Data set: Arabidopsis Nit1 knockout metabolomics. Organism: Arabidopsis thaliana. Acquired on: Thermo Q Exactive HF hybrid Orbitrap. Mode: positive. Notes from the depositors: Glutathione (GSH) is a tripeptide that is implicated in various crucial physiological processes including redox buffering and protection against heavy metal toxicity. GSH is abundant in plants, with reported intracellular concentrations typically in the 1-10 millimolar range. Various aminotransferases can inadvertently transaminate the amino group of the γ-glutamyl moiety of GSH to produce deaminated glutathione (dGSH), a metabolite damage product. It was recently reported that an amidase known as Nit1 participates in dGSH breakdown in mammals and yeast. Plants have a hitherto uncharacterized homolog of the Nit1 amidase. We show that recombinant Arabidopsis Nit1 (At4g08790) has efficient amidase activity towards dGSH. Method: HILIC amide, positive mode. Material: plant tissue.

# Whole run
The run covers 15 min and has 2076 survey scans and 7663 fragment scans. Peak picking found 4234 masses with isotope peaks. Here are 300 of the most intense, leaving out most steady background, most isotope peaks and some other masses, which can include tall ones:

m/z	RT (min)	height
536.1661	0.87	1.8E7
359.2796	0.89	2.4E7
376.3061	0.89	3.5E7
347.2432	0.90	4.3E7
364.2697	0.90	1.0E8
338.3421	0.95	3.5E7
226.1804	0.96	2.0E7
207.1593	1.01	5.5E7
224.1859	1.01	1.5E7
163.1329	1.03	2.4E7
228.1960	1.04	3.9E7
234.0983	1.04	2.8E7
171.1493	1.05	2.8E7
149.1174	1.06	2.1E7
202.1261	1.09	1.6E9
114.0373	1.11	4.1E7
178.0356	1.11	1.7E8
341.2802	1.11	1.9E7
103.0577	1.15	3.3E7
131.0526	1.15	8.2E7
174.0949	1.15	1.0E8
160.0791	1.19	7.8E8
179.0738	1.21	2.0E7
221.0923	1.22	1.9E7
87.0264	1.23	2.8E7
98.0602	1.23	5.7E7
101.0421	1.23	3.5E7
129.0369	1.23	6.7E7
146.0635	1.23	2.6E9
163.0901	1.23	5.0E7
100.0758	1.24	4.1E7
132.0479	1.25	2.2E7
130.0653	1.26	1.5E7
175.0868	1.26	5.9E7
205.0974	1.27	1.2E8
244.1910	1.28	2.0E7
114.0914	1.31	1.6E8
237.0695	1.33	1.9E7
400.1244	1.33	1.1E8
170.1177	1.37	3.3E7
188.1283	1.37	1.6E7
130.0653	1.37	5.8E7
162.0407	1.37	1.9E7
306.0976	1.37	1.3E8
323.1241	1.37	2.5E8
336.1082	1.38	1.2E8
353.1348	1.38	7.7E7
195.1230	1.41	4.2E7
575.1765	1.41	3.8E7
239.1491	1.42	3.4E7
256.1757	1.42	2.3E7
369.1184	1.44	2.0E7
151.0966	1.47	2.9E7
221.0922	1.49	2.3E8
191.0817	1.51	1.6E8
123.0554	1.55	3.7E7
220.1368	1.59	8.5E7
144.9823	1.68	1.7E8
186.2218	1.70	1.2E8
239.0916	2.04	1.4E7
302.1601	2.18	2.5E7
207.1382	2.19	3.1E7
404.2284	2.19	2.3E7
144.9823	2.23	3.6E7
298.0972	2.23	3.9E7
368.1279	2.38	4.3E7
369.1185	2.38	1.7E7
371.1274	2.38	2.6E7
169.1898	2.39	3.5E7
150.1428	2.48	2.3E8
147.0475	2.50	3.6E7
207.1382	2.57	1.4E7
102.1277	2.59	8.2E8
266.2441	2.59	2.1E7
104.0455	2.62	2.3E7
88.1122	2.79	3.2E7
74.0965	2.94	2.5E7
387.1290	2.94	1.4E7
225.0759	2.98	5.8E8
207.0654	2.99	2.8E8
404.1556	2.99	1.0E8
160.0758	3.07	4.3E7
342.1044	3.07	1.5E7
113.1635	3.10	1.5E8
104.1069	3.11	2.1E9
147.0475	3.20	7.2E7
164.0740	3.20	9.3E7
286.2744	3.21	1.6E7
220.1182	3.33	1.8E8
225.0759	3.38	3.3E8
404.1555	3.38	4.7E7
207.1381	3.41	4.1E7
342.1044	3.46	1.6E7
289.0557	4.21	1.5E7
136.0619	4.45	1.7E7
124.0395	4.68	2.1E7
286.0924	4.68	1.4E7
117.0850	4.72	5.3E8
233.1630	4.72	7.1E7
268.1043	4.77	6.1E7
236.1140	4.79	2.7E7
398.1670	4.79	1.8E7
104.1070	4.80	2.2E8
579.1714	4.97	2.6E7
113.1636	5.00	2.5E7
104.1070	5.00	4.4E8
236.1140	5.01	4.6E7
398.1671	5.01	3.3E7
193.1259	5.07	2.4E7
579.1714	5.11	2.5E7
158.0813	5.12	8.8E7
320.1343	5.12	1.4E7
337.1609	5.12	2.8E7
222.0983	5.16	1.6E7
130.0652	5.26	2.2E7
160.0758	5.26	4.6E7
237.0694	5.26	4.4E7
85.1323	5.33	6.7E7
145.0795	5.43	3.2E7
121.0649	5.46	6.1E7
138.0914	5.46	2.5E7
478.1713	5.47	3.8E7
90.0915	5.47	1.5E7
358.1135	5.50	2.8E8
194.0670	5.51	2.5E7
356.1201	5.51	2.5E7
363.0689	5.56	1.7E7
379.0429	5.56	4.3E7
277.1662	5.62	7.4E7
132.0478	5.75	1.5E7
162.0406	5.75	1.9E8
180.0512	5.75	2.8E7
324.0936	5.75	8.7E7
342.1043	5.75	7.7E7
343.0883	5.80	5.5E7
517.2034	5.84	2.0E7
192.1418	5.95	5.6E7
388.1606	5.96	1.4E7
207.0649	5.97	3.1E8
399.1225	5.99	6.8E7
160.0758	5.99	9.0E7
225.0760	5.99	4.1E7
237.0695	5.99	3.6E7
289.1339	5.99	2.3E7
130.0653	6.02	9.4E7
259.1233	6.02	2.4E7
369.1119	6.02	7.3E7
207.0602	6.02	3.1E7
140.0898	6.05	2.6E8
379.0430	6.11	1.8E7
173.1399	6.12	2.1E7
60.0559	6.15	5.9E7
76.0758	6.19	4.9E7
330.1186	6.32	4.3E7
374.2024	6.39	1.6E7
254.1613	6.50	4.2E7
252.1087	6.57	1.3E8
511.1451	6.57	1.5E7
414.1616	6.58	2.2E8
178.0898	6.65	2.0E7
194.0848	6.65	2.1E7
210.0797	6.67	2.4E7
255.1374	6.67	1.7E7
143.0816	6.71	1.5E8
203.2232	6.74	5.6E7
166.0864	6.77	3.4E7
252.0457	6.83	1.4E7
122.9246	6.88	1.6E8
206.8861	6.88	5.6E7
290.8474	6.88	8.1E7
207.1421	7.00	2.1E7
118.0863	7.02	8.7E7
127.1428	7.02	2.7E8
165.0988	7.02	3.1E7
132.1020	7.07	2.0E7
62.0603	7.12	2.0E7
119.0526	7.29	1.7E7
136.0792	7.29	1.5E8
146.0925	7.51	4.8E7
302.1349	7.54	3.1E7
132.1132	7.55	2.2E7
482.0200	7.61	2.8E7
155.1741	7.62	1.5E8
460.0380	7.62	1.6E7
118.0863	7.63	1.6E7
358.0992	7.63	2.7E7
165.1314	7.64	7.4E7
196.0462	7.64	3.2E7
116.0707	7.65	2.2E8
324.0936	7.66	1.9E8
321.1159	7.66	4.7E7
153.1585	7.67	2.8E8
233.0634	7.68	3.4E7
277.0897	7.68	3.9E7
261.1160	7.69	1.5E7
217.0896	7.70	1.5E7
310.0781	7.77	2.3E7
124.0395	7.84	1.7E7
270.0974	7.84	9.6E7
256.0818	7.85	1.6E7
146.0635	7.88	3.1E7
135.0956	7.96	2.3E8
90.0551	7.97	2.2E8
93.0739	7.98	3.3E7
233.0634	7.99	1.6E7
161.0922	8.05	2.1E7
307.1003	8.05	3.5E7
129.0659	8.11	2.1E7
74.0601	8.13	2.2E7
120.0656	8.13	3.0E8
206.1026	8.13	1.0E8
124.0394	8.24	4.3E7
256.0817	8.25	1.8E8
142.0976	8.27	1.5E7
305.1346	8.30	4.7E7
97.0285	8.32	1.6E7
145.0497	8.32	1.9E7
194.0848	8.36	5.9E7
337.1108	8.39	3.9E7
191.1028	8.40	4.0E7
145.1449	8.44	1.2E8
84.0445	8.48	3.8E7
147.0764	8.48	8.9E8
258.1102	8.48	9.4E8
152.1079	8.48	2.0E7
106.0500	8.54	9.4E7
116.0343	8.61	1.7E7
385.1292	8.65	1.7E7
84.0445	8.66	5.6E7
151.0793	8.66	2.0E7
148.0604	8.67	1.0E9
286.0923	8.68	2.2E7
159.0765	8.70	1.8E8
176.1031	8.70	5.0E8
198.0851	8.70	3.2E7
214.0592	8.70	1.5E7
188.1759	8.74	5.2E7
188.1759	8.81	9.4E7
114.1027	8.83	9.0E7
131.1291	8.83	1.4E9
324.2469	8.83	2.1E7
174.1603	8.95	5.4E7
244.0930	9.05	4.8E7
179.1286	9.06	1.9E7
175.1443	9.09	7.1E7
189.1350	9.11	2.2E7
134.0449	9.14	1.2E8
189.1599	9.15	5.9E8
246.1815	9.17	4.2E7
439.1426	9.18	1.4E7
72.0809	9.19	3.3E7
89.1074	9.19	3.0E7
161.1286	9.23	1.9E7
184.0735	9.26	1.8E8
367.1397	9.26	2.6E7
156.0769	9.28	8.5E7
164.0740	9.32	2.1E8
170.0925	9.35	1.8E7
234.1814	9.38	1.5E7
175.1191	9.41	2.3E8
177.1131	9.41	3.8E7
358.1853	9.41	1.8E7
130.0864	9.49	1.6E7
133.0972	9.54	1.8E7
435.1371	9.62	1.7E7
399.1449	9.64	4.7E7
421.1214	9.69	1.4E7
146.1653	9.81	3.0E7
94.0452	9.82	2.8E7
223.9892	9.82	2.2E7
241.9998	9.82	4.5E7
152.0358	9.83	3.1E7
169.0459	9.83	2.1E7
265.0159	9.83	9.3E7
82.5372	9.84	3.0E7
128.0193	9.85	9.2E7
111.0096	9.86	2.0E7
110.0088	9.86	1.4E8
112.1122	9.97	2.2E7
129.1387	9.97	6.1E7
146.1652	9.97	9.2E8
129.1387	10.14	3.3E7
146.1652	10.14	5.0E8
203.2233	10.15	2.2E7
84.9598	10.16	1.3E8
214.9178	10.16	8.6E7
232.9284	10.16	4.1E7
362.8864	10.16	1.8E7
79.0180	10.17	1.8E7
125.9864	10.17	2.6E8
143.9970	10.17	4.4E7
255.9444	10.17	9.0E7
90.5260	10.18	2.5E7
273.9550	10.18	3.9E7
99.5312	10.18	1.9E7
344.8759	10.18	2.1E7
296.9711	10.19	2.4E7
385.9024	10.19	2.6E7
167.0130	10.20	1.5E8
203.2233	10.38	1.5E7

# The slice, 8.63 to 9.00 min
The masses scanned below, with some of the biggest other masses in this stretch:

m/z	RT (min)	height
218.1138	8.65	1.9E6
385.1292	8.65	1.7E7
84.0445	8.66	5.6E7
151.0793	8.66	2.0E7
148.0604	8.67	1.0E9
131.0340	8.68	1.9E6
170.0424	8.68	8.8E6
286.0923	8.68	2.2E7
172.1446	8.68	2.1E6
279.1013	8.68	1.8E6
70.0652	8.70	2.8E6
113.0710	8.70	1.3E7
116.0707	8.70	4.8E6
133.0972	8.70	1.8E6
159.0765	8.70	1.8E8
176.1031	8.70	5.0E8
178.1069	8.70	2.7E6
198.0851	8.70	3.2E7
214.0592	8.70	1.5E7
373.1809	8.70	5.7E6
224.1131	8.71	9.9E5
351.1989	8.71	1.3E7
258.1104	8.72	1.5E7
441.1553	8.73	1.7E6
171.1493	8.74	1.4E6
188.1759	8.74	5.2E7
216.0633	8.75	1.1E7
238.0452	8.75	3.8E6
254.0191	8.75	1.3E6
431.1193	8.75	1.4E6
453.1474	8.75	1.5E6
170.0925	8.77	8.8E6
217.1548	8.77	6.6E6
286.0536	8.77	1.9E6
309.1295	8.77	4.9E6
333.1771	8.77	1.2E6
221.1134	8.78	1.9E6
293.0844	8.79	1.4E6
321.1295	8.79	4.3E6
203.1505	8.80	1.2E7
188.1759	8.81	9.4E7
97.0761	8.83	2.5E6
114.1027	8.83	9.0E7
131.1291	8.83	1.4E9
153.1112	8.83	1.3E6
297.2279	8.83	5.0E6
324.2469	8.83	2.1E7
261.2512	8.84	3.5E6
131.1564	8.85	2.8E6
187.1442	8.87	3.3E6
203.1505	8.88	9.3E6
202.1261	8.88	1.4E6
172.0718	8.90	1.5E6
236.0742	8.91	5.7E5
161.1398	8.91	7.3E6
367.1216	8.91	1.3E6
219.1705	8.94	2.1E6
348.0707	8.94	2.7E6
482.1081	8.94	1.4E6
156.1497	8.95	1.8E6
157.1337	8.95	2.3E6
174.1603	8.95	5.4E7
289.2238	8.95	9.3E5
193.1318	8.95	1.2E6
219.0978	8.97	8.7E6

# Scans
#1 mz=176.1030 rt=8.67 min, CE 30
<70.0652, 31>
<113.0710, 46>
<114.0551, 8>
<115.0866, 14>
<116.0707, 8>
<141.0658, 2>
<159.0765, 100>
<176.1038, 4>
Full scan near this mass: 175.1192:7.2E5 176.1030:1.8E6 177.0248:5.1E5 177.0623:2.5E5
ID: Neutral formula C6H13N3O3 ([M+H]+); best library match Citrulline, SMILES NC(=O)NCCCC(N)C(=O)O. Isomers are not excluded. Compound class: Organic acids and derivatives / Carboxylic acids and derivatives.
Peaks:
70.0652 = C4H8N+
113.0710 = C5H9N2O+
114.0551 = C5H8NO2+
115.0866 = C5H11N2O+
116.0707 = C5H10NO2+
141.0658 = C6H9N2O2+
159.0765 = C6H11N2O3+
176.1038 = C6H14N3O3+ (precursor)

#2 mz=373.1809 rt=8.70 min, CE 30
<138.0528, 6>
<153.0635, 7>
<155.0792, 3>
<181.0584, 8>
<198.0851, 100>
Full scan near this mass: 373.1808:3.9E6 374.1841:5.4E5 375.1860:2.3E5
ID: Comes out with scan 1, and the two masses fit one molecule, C6H13N3O3, as [M+H]+ there and [2M+Na]+ here. The ion is then C12H26N6NaO6+.
Peaks:
138.0528 = C5H9NNaO2+
153.0635 = C5H10N2NaO2+
181.0584 = C6H10N2NaO3+
198.0851 = C6H13N3NaO3+

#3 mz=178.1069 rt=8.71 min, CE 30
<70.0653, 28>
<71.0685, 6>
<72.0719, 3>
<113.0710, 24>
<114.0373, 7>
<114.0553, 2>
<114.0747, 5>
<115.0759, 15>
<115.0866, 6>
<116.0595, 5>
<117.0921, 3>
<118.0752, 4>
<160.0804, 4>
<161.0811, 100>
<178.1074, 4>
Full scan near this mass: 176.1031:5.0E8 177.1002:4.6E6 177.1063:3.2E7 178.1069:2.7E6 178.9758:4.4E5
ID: Likely formula C7H15NO4 ([M+H]+, ion C7H16NO4+). (p = 0.78).
Peaks:
70.0653 = C4H8N+
115.0759 = C6H11O2+
161.0811 = C7H13O4+
178.1074 = C7H16NO4+ (precursor)

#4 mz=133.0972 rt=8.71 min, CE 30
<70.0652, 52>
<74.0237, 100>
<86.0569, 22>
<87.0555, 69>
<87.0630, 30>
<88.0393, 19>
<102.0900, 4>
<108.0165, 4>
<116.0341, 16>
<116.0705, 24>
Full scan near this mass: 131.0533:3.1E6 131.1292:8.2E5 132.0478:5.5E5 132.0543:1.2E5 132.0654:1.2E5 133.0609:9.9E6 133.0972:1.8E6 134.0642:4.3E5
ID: Ion formula C5H13N2O2+; adduct and structure open. (p = 1.00). Likely class: Carboxylic acids and derivatives.
Peaks:
70.0652 = C4H8N+
74.0237 = C2H4NO2+
87.0555 = C3H7N2O+
88.0393 = C3H6NO2+
116.0705 = C5H10NO2+
Candidates for C5H12N2O2 [M+H]+, with the chance of each:
0.12 2,4-diaminopentanoic acid, CC(N)CC(N)C(=O)O
0.04 Ornithine, NCCCC(N)C(=O)O
0.84 none of these

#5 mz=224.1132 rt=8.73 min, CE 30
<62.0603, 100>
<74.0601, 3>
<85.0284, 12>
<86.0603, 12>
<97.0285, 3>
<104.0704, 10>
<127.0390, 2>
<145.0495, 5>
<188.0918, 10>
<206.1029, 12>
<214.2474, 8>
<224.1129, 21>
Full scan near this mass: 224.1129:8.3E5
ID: Ion formula C8H18NO6+; adduct and structure open. (p = 1.00). Likely class: Organooxygen compounds.
Peaks:
62.0603 = C2H8NO+
85.0284 = C4H5O2+
86.0603 = C4H8NO+
104.0704 = C4H10NO2+
145.0495 = C6H9O4+
188.0918 = C8H14NO4+
206.1029 = C8H16NO5+
224.1129 = C8H18NO6+ (precursor)

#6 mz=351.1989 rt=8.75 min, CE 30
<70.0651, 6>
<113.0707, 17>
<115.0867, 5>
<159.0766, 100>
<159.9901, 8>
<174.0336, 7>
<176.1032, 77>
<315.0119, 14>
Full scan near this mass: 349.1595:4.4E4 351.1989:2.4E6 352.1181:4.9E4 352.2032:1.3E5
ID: Comes out with scan 1, and the two masses fit one molecule, C6H13N3O3, as [M+H]+ there and [2M+H]+ here. So this ion is probably C12H27N6O6+.
Peaks:
70.0651 = C4H8N+
113.0707 = C5H9N2O+
115.0867 = C5H11N2O+
159.0766 = C6H11N2O3+
176.1032 = C6H14N3O3+

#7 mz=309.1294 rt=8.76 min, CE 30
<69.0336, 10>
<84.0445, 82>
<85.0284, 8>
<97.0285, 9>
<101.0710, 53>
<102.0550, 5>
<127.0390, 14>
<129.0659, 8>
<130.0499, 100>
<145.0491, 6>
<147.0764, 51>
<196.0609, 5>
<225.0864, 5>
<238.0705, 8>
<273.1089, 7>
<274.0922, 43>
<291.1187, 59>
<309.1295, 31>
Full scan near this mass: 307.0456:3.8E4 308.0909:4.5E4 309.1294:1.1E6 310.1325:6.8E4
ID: Likely formula C11H20N2O8 ([M+H]+, ion C11H21N2O8+). (p = 1.00). Likely class: Carboxylic acids and derivatives.
Peaks:
69.0336 = C4H5O+
84.0445 = C4H6NO+
85.0284 = C4H5O2+
97.0285 = C5H5O2+
101.0710 = C4H9N2O+
102.0550 = C4H8NO2+
127.0390 = C6H7O3+
129.0659 = C5H9N2O2+
130.0499 = C5H8NO3+
145.0491 = C6H9O4+
147.0764 = C5H11N2O3+
196.0609 = C9H10NO4+
225.0864 = C10H13N2O4+
238.0705 = C11H12NO5+
273.1089 = C11H17N2O6+
274.0922 = C11H16NO7+
291.1187 = C11H19N2O7+
309.1295 = C11H21N2O8+ (precursor)
Candidates for C11H20N2O8 [M+H]+, with the chance of each:
0.20 NC(=O)CCC(N)C(=O)OC(C=O)C(O)C(O)C(O)CO
0.80 none of these

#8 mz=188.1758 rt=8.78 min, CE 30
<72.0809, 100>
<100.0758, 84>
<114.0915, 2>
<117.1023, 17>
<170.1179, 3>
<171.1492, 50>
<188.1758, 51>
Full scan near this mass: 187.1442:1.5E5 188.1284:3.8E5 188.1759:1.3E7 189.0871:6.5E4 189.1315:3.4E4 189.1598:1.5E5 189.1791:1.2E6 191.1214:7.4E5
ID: Level 2: N1-Acetylspermidine | C9H21N3O | [M+H]+ | CC(=O)NCCCNCCCCN.
Peaks:
72.0809 = C4H10N+
100.0758 = C5H10NO+
114.0915 = C6H12NO+
117.1023 = C5H13N2O+
171.1492 = C9H19N2O+
188.1758 = C9H22N3O+ (precursor)

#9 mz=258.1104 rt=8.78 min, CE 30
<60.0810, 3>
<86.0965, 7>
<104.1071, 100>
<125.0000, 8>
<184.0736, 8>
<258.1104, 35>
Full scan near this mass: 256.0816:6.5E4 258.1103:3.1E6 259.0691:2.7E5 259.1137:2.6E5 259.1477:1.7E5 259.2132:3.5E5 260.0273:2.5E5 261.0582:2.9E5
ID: Level 2: Glycero-3-phosphocholine | C8H21NO6P | [M]+ | C[N+](C)(C)CCOP(=O)(O)OCC(O)CO Stereochemistry is not determined. Belongs to Lipids and lipid-like molecules / Glycerophospholipids.
Peaks:
60.0810 = C3H10N+
86.0965 = C5H12N+
104.1071 = C5H14NO+
125.0000 = C2H6O4P+
184.0736 = C5H15NO4P+
258.1104 = C8H21NO6P+ (precursor)

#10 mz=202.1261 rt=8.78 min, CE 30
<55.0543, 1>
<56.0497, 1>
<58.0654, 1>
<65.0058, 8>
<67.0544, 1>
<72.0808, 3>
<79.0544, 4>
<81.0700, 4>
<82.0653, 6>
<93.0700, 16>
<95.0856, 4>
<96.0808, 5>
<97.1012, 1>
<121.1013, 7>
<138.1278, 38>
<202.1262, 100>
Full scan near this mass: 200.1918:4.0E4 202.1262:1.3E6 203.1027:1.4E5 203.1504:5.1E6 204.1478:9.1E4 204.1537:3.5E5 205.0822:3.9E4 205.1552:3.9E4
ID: C10H19NOS, seen as [M+H]+. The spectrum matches 9-methanesulfinylnonanenitrile, CS(=O)CCCCCCCCC#N (MSI level 2). A positional isomer or stereoisomer could give the same spectrum.
Peaks:
79.0544 = C6H7+
81.0700 = C6H9+
82.0653 = C5H8N+
93.0700 = C7H9+
95.0856 = C7H11+
96.0808 = C6H10N+
121.1013 = C9H13+
138.1278 = C9H16N+
202.1262 = C10H20NOS+ (precursor)

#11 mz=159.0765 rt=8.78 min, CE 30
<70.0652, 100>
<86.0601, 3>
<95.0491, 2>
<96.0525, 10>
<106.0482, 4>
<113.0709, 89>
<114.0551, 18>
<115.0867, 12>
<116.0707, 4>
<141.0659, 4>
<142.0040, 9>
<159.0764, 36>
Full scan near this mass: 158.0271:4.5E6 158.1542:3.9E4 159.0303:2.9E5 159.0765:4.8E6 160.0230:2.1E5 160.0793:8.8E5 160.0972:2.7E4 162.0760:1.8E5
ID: Comes out with scan 1, and together they fit one molecule, C6H13N3O3, as [M+H]+ there and [M+H-NH3]+ here. That would make the ion C6H11N2O3+.
Peaks:
70.0652 = C4H8N+
86.0601 = C4H8NO+
113.0709 = C5H9N2O+
114.0551 = C5H8NO2+
115.0867 = C5H11N2O+
116.0707 = C5H10NO2+
141.0659 = C6H9N2O2+
159.0764 = C6H11N2O3+ (precursor)

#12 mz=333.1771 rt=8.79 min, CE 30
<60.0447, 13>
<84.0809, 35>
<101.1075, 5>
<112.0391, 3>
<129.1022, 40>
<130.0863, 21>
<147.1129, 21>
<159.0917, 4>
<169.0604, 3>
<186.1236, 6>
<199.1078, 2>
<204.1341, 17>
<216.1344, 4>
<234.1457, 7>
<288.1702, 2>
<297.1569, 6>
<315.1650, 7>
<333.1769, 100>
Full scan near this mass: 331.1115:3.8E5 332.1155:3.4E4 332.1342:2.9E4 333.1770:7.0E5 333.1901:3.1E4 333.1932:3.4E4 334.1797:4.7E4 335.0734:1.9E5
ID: Likely formula C13H24N4O6 ([M+H]+, ion C13H25N4O6+). (p = 0.99).
Peaks:
60.0447 = C2H6NO+
84.0809 = C5H10N+
101.1075 = C5H13N2+
112.0391 = C5H6NO2+
129.1022 = C6H13N2O+
130.0863 = C6H12NO2+
147.1129 = C6H15N2O2+
159.0917 = C10H11N2+
169.0604 = C7H9N2O3+
186.1236 = C8H16N3O2+
199.1078 = C9H15N2O3+
204.1341 = C8H18N3O3+
216.1344 = C9H18N3O3+
234.1457 = C9H20N3O4+
297.1569 = C13H21N4O4+
333.1769 = C13H25N4O6+ (precursor)
Candidates for C13H24N4O6 [M+H]+, with the chance of each:
0.13 CC(=O)NC(CO)C(=O)NCC(=O)NC(CCCCN)C(=O)O (in silico)
0.05 CC(=O)NCC(=O)NC(CO)C(=O)NC(CCCCN)C(=O)O (in silico)
0.82 none of these

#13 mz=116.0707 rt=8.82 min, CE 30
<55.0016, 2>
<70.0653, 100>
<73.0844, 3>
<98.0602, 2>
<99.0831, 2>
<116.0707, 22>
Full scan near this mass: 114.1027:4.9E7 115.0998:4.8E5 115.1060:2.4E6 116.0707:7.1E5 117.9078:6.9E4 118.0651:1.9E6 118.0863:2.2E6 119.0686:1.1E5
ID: Ion formula C5H10NO2+; adduct and structure open. (p = 1.00). Likely class: Carboxylic acids and derivatives. Possibly formed in the source.
Peaks:
70.0653 = C4H8N+
116.0707 = C5H10NO2+ (precursor)

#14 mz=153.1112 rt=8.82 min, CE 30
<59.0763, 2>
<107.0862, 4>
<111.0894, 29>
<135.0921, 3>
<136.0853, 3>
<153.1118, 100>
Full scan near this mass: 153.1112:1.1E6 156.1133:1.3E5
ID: Likely formula C5H14N4 ([M+Na]+, ion C5H14N4Na+). (p = 0.97). Likely class: Organonitrogen compounds.
Peaks:
111.0894 = C4H12N2Na+
136.0853 = C5H11N3Na+
153.1118 = C5H14N4Na+ (precursor)
Candidates for C5H14N4 [M+Na]+, with the chance of each:
0.17 Agmatine, N=C(N)NCCCCN
0.04 CN(CCCN)C(=N)N (in silico)
0.79 none of these

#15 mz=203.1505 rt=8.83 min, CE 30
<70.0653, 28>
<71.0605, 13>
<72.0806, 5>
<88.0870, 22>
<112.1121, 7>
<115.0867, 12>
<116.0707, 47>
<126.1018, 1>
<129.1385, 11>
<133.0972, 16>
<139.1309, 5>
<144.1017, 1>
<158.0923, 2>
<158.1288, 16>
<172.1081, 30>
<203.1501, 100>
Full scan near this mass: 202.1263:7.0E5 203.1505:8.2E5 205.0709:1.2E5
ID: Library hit: Symmetric dimethylarginine; C8H18N4O2; [M+H]+; CN=C(NC)NCCCC(N)C(=O)O. Could also be N,N-dimethylarginine (CN(C)C(=N)NCCCC(N)C(=O)O). Compound class: Organic acids and derivatives > Carboxylic acids and derivatives.
Peaks:
70.0653 = C4H8N+
71.0605 = C3H7N2+
72.0806 = C4H10N+
88.0870 = C3H10N3+
115.0867 = C5H11N2O+
116.0707 = C5H10NO2+
126.1018 = C6H12N3+
133.0972 = C5H13N2O2+
158.1288 = C7H16N3O+
172.1081 = C7H14N3O2+
203.1501 = C8H19N4O2+ (precursor)

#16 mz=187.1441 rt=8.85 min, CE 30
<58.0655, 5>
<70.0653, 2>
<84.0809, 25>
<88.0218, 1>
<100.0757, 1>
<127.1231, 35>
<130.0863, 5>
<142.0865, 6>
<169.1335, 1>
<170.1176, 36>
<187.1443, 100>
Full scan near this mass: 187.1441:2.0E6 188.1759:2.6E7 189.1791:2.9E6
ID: Likely formula C9H18N2O2 ([M+H]+, ion C9H19N2O2+). (p = 0.96).
Peaks:
58.0655 = C3H8N+
70.0653 = C4H8N+
84.0809 = C5H10N+
127.1231 = C7H15N2+
130.0863 = C6H12NO2+
142.0865 = C7H12NO2+
170.1176 = C9H16NO2+
187.1443 = C9H19N2O2+ (precursor)
Candidates for C9H18N2O2 [M+H]+, with the chance of each:
0.44 2-[1-(3-aminopropyl)pyrrolidin-2-yl]acetic acid, NCCCN1CCCC1CC(=O)O
0.56 none of these

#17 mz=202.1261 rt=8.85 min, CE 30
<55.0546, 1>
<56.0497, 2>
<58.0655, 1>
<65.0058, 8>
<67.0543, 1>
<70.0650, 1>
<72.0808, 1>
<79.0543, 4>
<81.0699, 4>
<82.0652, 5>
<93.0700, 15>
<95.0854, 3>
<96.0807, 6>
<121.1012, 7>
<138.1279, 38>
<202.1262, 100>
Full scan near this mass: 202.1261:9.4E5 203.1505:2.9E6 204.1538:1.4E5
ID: [M+H]+, C10H19NOS, S(C)(=O)CCCCCCCCC#N, 9-methanesulfinylnonanenitrile [level 2]. Class: Sulfoxides.
Peaks:
79.0543 = C6H7+
81.0699 = C6H9+
82.0652 = C5H8N+
93.0700 = C7H9+
95.0854 = C7H11+
96.0807 = C6H10N+
121.1012 = C9H13+
138.1279 = C9H16N+
202.1262 = C10H20NOS+ (precursor)

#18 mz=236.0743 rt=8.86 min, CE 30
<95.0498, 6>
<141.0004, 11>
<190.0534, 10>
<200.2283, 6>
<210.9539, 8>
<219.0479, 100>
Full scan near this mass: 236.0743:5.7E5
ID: C12H10O2S, seen as [M+NH4]+; assigned to Diphenylsulfone, O=S(=O)(c1ccccc1)c1ccccc1. (p = 0.94). Likely class: Benzene and substituted derivatives.
Peaks:
95.0498 = C6H7O+
141.0004 = C6H5O2S+
219.0479 = C12H11O2S+
Candidates for C12H10O2S [M+NH4]+, with the chance of each:
0.94 Diphenylsulfone, O=S(=O)(c1ccccc1)c1ccccc1
0.06 none of these

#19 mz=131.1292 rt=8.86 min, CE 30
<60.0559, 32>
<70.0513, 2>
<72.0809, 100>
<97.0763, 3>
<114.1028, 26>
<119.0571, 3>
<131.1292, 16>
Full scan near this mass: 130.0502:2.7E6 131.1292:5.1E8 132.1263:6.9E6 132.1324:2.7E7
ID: Elutes with scan 14, and together they fit one molecule, C5H14N4, as [M+Na]+ there and [M+H]+ here. The ion is then C5H15N4+.
Peaks:
72.0809 = C4H10N+
114.1028 = C5H12N3+
131.1292 = C5H15N4+ (precursor)

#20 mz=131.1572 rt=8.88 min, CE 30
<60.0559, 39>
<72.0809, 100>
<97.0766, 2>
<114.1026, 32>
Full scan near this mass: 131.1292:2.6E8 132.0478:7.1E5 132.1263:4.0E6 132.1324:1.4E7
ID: Unassigned. The spectrum may be mixed.

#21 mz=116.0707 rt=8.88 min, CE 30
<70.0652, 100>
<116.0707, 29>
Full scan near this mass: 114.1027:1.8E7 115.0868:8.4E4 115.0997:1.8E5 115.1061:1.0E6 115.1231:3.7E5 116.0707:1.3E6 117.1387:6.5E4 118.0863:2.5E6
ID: Ion formula C5H10NO2+; adduct and structure open. (p = 1.00). Likely class: Carboxylic acids and derivatives. Possibly formed in the source.
Peaks:
70.0652 = C4H8N+
116.0707 = C5H10NO2+ (precursor)

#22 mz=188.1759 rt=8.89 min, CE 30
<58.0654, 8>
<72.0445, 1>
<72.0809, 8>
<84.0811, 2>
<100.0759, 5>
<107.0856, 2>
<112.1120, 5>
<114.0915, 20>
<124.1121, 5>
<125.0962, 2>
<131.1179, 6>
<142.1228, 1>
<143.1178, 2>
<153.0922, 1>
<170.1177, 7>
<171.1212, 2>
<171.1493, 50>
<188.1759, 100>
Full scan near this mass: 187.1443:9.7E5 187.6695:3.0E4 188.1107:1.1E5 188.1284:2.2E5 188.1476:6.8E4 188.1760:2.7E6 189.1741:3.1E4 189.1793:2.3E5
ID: Neutral formula C9H21N3O ([M+H]+); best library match N8-Acetylspermidine, SMILES CC(O)=NCCCCNCCCN. No standard was run, so an isomer is possible.
Peaks:
58.0654 = C3H8N+
72.0445 = C3H6NO+
72.0809 = C4H10N+
84.0811 = C5H10N+
100.0759 = C5H10NO+
112.1120 = C7H14N+
114.0915 = C6H12NO+
131.1179 = C6H15N2O+
143.1178 = C7H15N2O+
171.1493 = C9H19N2O+
188.1759 = C9H22N3O+ (precursor)

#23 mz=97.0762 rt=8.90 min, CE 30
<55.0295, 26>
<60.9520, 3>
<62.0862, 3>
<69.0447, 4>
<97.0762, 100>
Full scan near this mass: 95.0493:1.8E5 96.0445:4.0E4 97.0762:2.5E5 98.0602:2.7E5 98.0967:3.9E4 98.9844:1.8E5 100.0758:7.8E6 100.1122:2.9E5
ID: Likely formula C5H8N2 ([M+H]+, ion C5H9N2+). (p = 0.94).
Peaks:
55.0295 = C2H3N2+
69.0447 = C3H5N2+
97.0762 = C5H9N2+ (precursor)
Candidates for C5H8N2 [M+H]+, with the chance of each:
0.37 Pyrrolidine-1-carbonitrile, N#CN1CCCC1
0.10 2-methylpropanimidoyl cyanide, CC(C)C(=N)C#N
0.06 butanimidoyl cyanide, CCCC(=N)C#N
0.47 none of these

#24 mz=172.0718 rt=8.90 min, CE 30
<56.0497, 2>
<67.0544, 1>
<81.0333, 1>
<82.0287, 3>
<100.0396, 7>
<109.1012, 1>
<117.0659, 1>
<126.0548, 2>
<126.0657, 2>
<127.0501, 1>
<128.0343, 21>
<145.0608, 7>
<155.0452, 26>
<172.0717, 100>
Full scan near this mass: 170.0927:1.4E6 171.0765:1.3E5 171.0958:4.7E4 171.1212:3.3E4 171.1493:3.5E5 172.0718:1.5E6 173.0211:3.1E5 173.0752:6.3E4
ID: Ion formula C6H10N3O3+; adduct and structure open. (p = 0.99).
Peaks:
56.0497 = C3H6N+
82.0287 = C4H4NO+
100.0396 = C4H6NO2+
117.0659 = C4H9N2O2+
126.0657 = C5H8N3O+
128.0343 = C5H6NO3+
145.0608 = C5H9N2O3+
155.0452 = C6H7N2O3+
172.0717 = C6H10N3O3+ (precursor)

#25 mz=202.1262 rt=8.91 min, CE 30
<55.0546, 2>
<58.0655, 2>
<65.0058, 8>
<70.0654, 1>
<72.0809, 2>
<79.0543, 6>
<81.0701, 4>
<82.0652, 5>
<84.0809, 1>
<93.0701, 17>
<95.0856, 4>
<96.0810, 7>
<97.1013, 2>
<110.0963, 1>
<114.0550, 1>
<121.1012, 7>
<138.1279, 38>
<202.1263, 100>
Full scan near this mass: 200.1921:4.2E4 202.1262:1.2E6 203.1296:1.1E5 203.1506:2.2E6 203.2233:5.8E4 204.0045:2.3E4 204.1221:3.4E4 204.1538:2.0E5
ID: [M+H]+ of C10H19NOS. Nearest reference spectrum 9-methanesulfinylnonanenitrile, CS(=O)CCCCCCCCC#N; the fit is partial, so an isomer is as likely. Class: Sulfoxides.
Peaks:
79.0543 = C6H7+
81.0701 = C6H9+
82.0652 = C5H8N+
93.0701 = C7H9+
95.0856 = C7H11+
96.0810 = C6H10N+
121.1012 = C9H13+
138.1279 = C9H16N+
202.1263 = C10H20NOS+ (precursor)

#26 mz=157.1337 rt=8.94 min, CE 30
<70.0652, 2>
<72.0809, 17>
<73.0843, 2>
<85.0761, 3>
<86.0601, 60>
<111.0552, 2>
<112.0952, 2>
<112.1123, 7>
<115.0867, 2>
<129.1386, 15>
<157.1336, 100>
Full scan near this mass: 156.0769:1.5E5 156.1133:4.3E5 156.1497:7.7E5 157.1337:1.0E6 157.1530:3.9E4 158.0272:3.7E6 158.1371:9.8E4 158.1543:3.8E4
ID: Ion formula C8H17N2O+; adduct and structure open. (p = 1.00).
Peaks:
72.0809 = C4H10N+
85.0761 = C4H9N2+
86.0601 = C4H8NO+
112.1123 = C7H14N+
129.1386 = C7H17N2+
157.1336 = C8H17N2O+ (precursor)

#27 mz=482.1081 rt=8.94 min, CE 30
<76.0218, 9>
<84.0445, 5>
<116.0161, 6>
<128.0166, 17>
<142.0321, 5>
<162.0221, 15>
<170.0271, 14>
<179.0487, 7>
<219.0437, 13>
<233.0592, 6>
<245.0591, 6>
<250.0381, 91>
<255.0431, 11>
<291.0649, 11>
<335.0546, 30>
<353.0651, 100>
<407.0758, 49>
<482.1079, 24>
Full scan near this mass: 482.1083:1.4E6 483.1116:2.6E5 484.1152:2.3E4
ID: Likely formula C16H23N3O12S ([M+H]+, ion C16H24N3O12S+). (p = 0.99). Likely class: Carboxylic acids and derivatives.
Peaks:
76.0218 = C2H6NS+
84.0445 = C4H6NO+
116.0161 = C4H6NOS+
128.0166 = C5H6NOS+
142.0321 = C6H8NOS+
162.0221 = C5H8NO3S+
170.0271 = C7H8NO2S+
245.0591 = C9H13N2O4S+
250.0381 = C8H12NO6S+
255.0431 = C10H11N2O4S+
291.0649 = C10H15N2O6S+
335.0546 = C11H15N2O8S+
353.0651 = C11H17N2O9S+
407.0758 = C14H19N2O10S+
482.1079 = C16H24N3O12S+ (precursor)

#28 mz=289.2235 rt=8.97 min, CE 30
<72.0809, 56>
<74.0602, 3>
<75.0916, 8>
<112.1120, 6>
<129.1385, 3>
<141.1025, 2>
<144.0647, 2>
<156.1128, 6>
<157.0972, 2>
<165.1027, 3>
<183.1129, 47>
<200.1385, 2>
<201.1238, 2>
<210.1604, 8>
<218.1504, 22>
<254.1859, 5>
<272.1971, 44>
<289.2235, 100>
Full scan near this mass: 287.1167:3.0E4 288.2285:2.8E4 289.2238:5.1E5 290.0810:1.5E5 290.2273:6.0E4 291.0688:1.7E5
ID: Likely formula C13H28N4O3 ([M+H]+, ion C13H29N4O3+). (p = 0.98). Likely class: Carboxylic acids and derivatives.
Peaks:
72.0809 = C4H10N+
74.0602 = C3H8NO+
75.0916 = C3H11N2+
112.1120 = C7H14N+
129.1385 = C7H17N2+
156.1128 = C7H14N3O+
201.1238 = C9H17N2O3+
210.1604 = C11H20N3O+
218.1504 = C9H20N3O3+
254.1859 = C13H24N3O2+
272.1971 = C13H26N3O3+
289.2235 = C13H29N4O3+ (precursor)

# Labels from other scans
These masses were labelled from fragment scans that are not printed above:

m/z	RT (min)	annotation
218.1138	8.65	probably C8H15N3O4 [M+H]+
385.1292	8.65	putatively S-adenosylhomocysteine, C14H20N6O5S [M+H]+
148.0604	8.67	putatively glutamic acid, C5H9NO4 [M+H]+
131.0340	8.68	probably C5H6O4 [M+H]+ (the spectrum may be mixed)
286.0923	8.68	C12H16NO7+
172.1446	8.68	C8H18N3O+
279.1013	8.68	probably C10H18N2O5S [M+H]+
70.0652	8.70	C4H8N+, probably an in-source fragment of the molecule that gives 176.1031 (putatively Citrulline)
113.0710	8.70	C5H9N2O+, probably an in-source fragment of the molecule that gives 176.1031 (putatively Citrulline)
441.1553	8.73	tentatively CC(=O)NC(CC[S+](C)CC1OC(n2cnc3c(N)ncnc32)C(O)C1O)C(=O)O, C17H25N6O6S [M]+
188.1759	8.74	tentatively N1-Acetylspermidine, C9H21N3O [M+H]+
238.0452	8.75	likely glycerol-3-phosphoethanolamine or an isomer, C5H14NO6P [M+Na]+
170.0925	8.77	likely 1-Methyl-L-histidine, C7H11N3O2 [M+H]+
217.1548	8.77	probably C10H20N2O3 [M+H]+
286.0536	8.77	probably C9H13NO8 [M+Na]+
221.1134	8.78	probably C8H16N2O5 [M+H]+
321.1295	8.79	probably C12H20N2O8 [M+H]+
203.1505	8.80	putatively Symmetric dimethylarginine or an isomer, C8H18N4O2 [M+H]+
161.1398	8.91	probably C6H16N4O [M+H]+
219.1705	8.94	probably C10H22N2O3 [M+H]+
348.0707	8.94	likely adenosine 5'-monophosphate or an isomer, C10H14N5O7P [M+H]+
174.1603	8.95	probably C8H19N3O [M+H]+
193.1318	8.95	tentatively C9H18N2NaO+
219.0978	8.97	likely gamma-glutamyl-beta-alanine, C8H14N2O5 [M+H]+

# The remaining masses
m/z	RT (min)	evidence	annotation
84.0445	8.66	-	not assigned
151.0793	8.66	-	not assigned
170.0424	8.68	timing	probably [M+Na]+ of the molecule that gives 148.0604 (putatively glutamic acid)
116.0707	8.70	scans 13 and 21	C5H10NO2+
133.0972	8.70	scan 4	C5H13N2O2+
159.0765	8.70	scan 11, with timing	probably [M+H-NH3]+ of the molecule that gives 176.1031 (putatively Citrulline)
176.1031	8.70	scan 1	putatively Citrulline, C6H13N3O3 [M+H]+
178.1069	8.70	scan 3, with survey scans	probably an isotope peak of 176.1031, and not the ion that its scan alone suggests
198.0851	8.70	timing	probably [M+Na]+ of the molecule that gives 176.1031 (putatively Citrulline)
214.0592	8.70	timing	probably [M+K]+ of the molecule that gives 176.1031 (putatively Citrulline)
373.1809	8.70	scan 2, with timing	probably [2M+Na]+ of the molecule that gives 176.1031 (putatively Citrulline)
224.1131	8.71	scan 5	C8H18NO6+
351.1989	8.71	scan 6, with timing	probably [2M+H]+ of the molecule that gives 176.1031 (putatively Citrulline)
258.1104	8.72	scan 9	putatively Glycero-3-phosphocholine, C8H21NO6P [M]+
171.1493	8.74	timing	probably [M+H-NH3]+ of the molecule that gives 188.1759 (tentatively N1-Acetylspermidine)
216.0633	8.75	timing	probably [M+H]+ of the molecule that gives 238.0452 (likely glycerol-3-phosphoethanolamine or an isomer)
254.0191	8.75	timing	probably [M+K]+ of the molecule that gives 238.0452 (likely glycerol-3-phosphoethanolamine or an isomer)
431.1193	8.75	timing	probably [2M+H]+ of the molecule that gives 238.0452 (likely glycerol-3-phosphoethanolamine or an isomer)
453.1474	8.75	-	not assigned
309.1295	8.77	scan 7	probably C11H20N2O8 [M+H]+
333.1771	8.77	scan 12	probably C13H24N4O6 [M+H]+
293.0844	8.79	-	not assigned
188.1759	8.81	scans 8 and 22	putatively N1-Acetylspermidine, C9H21N3O [M+H]+
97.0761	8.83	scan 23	probably C5H8N2 [M+H]+
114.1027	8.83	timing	probably [M+NH4]+ of the molecule that gives 97.0761 (C5H8N2)
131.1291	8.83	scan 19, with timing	probably [M+H]+ of the molecule that gives 153.1112 (C5H14N4)
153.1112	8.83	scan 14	probably C5H14N4 [M+Na]+
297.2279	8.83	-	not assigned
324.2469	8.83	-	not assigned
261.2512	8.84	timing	probably [2M+H]+ of the molecule that gives 153.1112 (C5H14N4)
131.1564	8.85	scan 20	not assigned
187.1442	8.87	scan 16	probably C9H18N2O2 [M+H]+
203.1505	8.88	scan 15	putatively Symmetric dimethylarginine or an isomer, C8H18N4O2 [M+H]+
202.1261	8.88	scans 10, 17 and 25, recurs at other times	putatively 9-methanesulfinylnonanenitrile, C10H19NOS [M+H]+ (perhaps background, or a peak's tail)
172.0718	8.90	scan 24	C6H10N3O3+
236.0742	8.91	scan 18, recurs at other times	Diphenylsulfone, C12H10O2S [M+NH4]+, usually a lab contaminant (perhaps background, or a peak's tail)
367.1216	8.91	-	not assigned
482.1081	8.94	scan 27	probably C16H23N3O12S [M+H]+
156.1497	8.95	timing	probably [M+H-H2O]+ of the molecule that gives 174.1603 (C8H19N3O)
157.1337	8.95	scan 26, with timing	probably [M+H-NH3]+ of the molecule that gives 174.1603 (C8H19N3O)
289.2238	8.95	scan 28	probably C13H28N4O3 [M+H]+

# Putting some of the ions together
- At 8.67 min, 2 masses probably come from one molecule, putatively glutamic acid (C5H9NO4): 148.0604 [M+H]+ and 170.0424 [M+Na]+.
- At 8.70 min, 8 masses probably come from one molecule, putatively Citrulline (C6H13N3O3): 176.1031 [M+H]+, 198.0851 [M+Na]+, 214.0592 [M+K]+, 351.1989 [2M+H]+, 373.1809 [2M+Na]+, 159.0765 [M+H-NH3]+, 70.0652 fragment and 113.0710 fragment.
- At 8.74 min, 2 masses probably come from one molecule, tentatively N1-Acetylspermidine (C9H21N3O): 188.1759 [M+H]+ and 171.1493 [M+H-NH3]+.
- At 8.75 min, 4 masses probably come from one molecule, likely glycerol-3-phosphoethanolamine or an isomer (C5H14NO6P): 238.0452 [M+Na]+, 216.0633 [M+H]+, 254.0191 [M+K]+ and 431.1193 [2M+H]+.
- At 8.83 min, 2 masses probably come from one molecule, C5H8N2: 97.0761 [M+H]+ and 114.1027 [M+NH4]+.
- At 8.83 min, 3 masses probably come from one molecule, C5H14N4: 153.1112 [M+Na]+, 131.1291 [M+H]+ and 261.2512 [2M+H]+.
- At 8.95 min, 3 masses probably come from one molecule, C8H19N3O: 174.1603 [M+H]+, 156.1497 [M+H-H2O]+ and 157.1337 [M+H-NH3]+.